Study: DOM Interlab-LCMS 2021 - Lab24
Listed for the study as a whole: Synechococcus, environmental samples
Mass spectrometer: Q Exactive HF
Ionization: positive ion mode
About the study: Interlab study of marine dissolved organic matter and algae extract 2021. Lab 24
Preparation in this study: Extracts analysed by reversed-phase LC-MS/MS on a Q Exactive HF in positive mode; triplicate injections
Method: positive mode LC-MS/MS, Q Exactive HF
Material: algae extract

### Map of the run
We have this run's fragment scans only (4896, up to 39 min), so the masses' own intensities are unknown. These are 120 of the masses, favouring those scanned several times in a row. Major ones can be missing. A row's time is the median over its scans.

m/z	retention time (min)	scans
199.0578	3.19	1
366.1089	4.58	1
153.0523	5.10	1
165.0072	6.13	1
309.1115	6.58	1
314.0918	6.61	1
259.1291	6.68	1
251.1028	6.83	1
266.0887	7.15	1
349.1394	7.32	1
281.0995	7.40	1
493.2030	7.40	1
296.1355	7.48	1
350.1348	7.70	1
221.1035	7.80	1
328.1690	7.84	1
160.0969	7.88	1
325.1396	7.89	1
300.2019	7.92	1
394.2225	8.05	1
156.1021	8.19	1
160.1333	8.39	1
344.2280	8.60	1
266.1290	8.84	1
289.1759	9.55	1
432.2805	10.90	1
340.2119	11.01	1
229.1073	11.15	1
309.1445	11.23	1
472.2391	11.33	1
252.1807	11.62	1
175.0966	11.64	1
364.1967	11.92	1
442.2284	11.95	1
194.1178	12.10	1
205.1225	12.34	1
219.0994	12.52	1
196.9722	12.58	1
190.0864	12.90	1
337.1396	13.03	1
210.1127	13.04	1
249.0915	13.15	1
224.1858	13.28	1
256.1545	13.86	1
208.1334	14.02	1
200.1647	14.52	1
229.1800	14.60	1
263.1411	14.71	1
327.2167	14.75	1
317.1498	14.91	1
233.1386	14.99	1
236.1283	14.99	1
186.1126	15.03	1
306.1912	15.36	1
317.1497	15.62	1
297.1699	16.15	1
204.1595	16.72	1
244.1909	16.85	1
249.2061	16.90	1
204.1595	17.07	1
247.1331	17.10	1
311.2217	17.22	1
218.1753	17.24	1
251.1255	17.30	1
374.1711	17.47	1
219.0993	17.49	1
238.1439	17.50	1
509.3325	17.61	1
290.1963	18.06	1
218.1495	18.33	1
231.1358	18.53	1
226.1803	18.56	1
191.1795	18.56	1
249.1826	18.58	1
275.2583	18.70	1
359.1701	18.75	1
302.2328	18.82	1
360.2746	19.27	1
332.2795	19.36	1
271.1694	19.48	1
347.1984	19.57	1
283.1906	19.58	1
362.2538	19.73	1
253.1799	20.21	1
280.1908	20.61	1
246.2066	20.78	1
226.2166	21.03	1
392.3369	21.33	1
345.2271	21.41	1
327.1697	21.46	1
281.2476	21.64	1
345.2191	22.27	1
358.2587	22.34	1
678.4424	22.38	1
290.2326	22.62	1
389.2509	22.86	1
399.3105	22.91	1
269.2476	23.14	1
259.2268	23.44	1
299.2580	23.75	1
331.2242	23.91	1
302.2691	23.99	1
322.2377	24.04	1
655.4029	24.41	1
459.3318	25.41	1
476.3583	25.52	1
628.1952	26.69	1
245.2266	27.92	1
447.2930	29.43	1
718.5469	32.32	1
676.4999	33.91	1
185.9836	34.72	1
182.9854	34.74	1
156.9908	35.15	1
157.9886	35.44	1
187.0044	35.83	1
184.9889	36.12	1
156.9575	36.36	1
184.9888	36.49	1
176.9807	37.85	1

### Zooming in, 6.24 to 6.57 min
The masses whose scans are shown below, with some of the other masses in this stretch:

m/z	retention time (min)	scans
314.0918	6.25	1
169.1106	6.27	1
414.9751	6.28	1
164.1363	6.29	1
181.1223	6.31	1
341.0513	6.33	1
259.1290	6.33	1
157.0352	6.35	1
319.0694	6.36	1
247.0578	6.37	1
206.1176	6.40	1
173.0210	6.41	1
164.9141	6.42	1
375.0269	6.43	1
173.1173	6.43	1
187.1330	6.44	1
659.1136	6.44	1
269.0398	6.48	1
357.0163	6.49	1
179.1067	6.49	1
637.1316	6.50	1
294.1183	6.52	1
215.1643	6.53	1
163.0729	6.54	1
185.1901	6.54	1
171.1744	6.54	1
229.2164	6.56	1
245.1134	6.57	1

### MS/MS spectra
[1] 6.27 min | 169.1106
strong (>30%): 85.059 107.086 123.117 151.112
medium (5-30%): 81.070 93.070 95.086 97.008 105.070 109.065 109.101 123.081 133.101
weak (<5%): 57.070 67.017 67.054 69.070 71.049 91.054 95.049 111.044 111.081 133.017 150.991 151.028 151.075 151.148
Possibly a dimer of the ion at 85.059. Fragments with one fitting formula: 123.117 C9H15+, 123.081 C8H11O+, 109.101 C8H13+, 109.065 C7H9O+, 107.086 C8H11+, 95.086 C7H11+, 93.070 C7H9+.

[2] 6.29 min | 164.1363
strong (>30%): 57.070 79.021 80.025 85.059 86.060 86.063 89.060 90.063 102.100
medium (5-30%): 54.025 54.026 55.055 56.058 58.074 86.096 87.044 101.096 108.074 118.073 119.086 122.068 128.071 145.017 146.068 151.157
Neutral losses: C4H8 to 108.074.

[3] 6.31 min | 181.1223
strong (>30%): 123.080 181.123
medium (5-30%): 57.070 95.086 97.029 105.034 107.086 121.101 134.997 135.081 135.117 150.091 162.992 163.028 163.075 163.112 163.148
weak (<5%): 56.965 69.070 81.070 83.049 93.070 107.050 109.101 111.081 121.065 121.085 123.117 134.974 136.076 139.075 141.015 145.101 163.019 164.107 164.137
Composition C11H17O2+; not identified further.
Peak formulas, by exact mass:
- 57.070 = C4H9+
- 69.070 = C5H9+
- 81.070 = C6H9+
- 83.049 = C5H7O+
- 93.070 = C7H9+
- 95.086 = C7H11+
- 97.029 = C5H5O2+
- 107.050 = C7H7O+
- 107.086 = C8H11+
- 109.101 = C8H13+
- 111.081 = C7H11O+
- 121.065 = C8H9O+
- 123.080 = C8H11O+
- 123.117 = C9H15+
- 135.081 = C9H11O+
- 135.117 = C10H15+
- 139.075 = C8H11O2+
- 145.101 = C11H13+
- 163.112 = C11H15O+
- 181.123 = C11H17O2+ (precursor)
Candidates for C11H16O2 [M+H]+, with the chance of each:
- 9% Dihydroactinidiolide, CC1(C)CCCC2(C)OC(=O)C=C12
- 4% CC1=C(C)C2(C)CC(=O)OC2(C)C1
- 87% not listed

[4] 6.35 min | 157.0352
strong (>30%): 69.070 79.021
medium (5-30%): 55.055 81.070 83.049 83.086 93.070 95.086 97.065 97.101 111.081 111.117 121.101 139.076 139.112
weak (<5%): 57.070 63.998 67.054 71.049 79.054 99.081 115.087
Tentative composition C4H13O2S2+. Some main peaks are unassigned, so the spectrum may be mixed.

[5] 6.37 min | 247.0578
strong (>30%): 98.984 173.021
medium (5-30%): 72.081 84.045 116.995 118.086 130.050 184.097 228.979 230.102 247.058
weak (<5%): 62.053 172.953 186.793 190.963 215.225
Tentatively glycero-3-phospho-(1'-glycerol), O=P(O)(OCC(O)CO)OCC(O)CO (C6H15O8P, [M+H]+).
Peak formulas, by exact mass:
- 98.984 = H4O4P+
- 173.021 = C3H10O6P+
- 247.058 = C6H16O8P+ (precursor)
Candidates for C6H15O8P [M+H]+, with the chance of each:
- 52% glycero-3-phospho-(1'-glycerol), O=P(O)(OCC(O)CO)OCC(O)CO
- 8% bis(1,3-dihydroxypropan-2-yl) hydrogen phosphate, O=P(O)(OC(CO)CO)OC(CO)CO
- 5% O=P(O)(OCC(O)CO)OC(CO)CO
- 35% not listed

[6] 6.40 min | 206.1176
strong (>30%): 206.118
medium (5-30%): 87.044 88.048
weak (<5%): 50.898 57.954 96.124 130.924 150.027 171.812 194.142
Tentative composition C12H16NO2+.
Peak formulas, by exact mass:
- 87.044 = C4H7O2+
- 206.118 = C12H16NO2+ (precursor)

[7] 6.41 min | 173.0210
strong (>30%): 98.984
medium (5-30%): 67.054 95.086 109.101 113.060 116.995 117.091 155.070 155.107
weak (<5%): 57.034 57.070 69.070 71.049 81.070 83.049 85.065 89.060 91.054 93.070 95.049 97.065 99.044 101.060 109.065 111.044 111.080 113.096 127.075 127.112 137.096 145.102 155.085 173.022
Likely formula C3H9O6P ([M+H]+, ion C3H10O6P+).
Peak formulas, by exact mass:
- 98.984 = H4O4P+
- 116.995 = H6O5P+
- 173.022 = C3H10O6P+ (precursor)

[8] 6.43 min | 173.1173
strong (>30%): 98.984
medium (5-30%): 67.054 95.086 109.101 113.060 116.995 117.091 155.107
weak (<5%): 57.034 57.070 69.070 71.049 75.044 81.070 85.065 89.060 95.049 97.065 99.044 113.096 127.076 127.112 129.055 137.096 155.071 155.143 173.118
Likely formula C9H16O3 ([M+H]+, ion C9H17O3+). Some main peaks are unassigned, so the spectrum may be mixed.

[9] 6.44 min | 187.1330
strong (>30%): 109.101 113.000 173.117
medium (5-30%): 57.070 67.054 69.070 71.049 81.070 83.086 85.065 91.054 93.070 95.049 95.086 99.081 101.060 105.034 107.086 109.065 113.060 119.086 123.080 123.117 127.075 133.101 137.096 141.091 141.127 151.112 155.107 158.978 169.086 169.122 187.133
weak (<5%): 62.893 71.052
Likely formula C10H18O3 ([M+H]+, ion C10H19O3+).
Peak formulas, by exact mass:
- 57.070 = C4H9+
- 67.054 = C5H7+
- 69.070 = C5H9+
- 71.049 = C4H7O+
- 81.070 = C6H9+
- 83.086 = C6H11+
- 85.065 = C5H9O+
- 91.054 = C7H7+
- 93.070 = C7H9+
- 95.049 = C6H7O+
- 95.086 = C7H11+
- 99.081 = C6H11O+
- 101.060 = C5H9O2+
- 107.086 = C8H11+
- 109.065 = C7H9O+
- 109.101 = C8H13+
- 113.060 = C6H9O2+
- 119.086 = C9H11+
- 123.080 = C8H11O+
- 123.117 = C9H15+
- 127.075 = C7H11O2+
- 133.101 = C10H13+
- 137.096 = C9H13O+
- 141.091 = C8H13O2+
- 141.127 = C9H17O+
- 151.112 = C10H15O+
- 155.107 = C9H15O2+
- 169.122 = C10H17O2+
- 173.117 = C9H17O3+
- 187.133 = C10H19O3+ (precursor)

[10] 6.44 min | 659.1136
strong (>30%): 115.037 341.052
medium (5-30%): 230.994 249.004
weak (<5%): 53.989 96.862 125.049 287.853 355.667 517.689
Tentative composition C18H36NaO20S2+.
Peak formulas, by exact mass:
- 115.037 = C3H8NaO3+

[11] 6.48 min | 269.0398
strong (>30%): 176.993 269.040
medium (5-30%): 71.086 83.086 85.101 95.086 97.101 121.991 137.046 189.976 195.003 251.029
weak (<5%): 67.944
Tentative composition C6H15NaO8P+.
Peak formulas, by exact mass:
- 71.086 = C5H11+
- 83.086 = C6H11+
- 176.993 = C3H7NaO5P+
- 195.003 = C3H9NaO6P+
- 251.029 = C6H13NaO7P+
- 269.040 = C6H15NaO8P+ (precursor)
Candidates for C6H15O8P [M+Na]+, with the chance of each:
- 14% glycero-3-phospho-(1'-glycerol), O=P(O)(OCC(O)CO)OCC(O)CO
- 86% not listed

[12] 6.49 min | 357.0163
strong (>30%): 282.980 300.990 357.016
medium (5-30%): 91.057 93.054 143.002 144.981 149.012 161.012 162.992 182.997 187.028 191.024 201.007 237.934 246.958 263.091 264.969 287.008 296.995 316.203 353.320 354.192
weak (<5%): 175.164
Neutral losses: C2H4O2 to 296.995. Fragments with one fitting formula: 93.054 C3H9O3+.

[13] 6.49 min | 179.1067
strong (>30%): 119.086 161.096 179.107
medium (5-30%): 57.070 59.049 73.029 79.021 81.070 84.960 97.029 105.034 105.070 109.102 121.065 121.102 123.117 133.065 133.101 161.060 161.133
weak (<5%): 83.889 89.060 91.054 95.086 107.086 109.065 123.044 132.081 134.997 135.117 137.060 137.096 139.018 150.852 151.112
Composition C11H15O2+; not identified further.
Peak formulas, by exact mass:
- 57.070 = C4H9+
- 59.049 = C3H7O+
- 73.029 = C3H5O2+
- 81.070 = C6H9+
- 91.054 = C7H7+
- 95.086 = C7H11+
- 97.029 = C5H5O2+
- 105.034 = C7H5O+
- 105.070 = C8H9+
- 107.086 = C8H11+
- 109.065 = C7H9O+
- 109.102 = C8H13+
- 119.086 = C9H11+
- 121.065 = C8H9O+
- 123.044 = C7H7O2+
- 123.117 = C9H15+
- 133.065 = C9H9O+
- 133.101 = C10H13+
- 135.117 = C10H15+
- 137.060 = C8H9O2+
- 137.096 = C9H13O+
- 151.112 = C10H15O+
- 161.096 = C11H13O+
- 179.107 = C11H15O2+ (precursor)

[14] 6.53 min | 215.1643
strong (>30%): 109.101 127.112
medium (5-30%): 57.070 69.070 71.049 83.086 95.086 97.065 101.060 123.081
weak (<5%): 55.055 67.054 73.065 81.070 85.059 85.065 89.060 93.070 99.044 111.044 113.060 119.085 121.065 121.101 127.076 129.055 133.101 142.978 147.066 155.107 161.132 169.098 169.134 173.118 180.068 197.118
Likely formula C12H22O3 ([M+H]+, ion C12H23O3+).
Peak formulas, by exact mass:
- 57.070 = C4H9+
- 69.070 = C5H9+
- 71.049 = C4H7O+
- 83.086 = C6H11+
- 95.086 = C7H11+
- 97.065 = C6H9O+
- 101.060 = C5H9O2+
- 109.101 = C8H13+
- 127.112 = C8H15O+
- 129.055 = C6H9O3+
- 173.118 = C9H17O3+

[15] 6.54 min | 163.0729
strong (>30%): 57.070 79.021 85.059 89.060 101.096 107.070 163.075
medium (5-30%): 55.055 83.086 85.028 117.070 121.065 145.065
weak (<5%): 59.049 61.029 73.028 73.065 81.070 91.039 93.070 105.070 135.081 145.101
Likely formula C10H10O2 ([M+H]+, ion C10H11O2+).

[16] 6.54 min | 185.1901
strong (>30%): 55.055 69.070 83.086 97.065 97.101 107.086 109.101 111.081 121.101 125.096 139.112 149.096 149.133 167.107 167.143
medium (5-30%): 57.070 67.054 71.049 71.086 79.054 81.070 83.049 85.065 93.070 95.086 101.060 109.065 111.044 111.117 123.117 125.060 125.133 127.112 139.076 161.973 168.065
Likely formula C12H24O ([M+H]+, ion C12H25O+).

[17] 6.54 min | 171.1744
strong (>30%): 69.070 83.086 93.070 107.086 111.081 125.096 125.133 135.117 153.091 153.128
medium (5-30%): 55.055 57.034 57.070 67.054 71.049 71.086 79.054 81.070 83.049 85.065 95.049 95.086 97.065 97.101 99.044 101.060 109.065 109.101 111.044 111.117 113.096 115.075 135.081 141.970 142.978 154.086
Likely formula C11H22O ([M+H]+, ion C11H23O+).

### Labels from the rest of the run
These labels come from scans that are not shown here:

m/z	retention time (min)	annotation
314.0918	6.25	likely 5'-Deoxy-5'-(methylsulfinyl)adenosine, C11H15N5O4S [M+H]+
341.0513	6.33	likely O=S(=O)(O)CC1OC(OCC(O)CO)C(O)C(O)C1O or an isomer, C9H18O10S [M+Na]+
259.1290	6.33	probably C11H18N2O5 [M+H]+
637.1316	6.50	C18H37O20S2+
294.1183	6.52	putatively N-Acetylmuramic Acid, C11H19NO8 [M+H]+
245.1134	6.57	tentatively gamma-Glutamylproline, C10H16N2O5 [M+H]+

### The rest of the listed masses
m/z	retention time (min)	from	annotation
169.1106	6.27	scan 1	no label
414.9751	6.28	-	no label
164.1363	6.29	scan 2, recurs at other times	no label (perhaps background, or a peak's tail)
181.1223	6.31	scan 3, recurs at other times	C11H17O2+ (perhaps background, or a peak's tail)
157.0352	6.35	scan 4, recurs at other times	tentatively C4H13O2S2+ (the spectrum may be mixed) (perhaps background, or a peak's tail)
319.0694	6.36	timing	probably [M+H]+ of the molecule that gives 341.0513 (likely O=S(=O)(O)CC1OC(OCC(O)CO)C(O)C(O)C1O or an isomer)
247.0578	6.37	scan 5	tentatively glycero-3-phospho-(1'-glycerol), C6H15O8P [M+H]+
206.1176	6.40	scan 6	tentatively C12H16NO2+
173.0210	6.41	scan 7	probably C3H9O6P [M+H]+
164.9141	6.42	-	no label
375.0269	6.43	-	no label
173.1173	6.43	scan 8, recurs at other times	probably C9H16O3 [M+H]+ (the spectrum may be mixed) (perhaps background, or a peak's tail)
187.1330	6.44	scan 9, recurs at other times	probably C10H18O3 [M+H]+ (perhaps background, or a peak's tail)
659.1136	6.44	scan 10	tentatively C18H36NaO20S2+
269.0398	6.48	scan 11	tentatively C6H15NaO8P+
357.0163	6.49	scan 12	no label
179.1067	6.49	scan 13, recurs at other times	C11H15O2+ (perhaps background, or a peak's tail)
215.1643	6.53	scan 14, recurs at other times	probably C12H22O3 [M+H]+ (perhaps background, or a peak's tail)
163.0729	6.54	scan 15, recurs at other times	probably C10H10O2 [M+H]+ (perhaps background, or a peak's tail)
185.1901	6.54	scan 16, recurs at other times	probably C12H24O [M+H]+ (perhaps background, or a peak's tail)
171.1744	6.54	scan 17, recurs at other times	probably C11H22O [M+H]+ (perhaps background, or a peak's tail)
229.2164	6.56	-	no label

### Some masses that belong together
- At 6.33 min, 2 masses probably come from one molecule, likely O=S(=O)(O)CC1OC(OCC(O)CO)C(O)C(O)C1O or an isomer (C9H18O10S): 341.0513 [M+Na]+ and 319.0694 [M+H]+.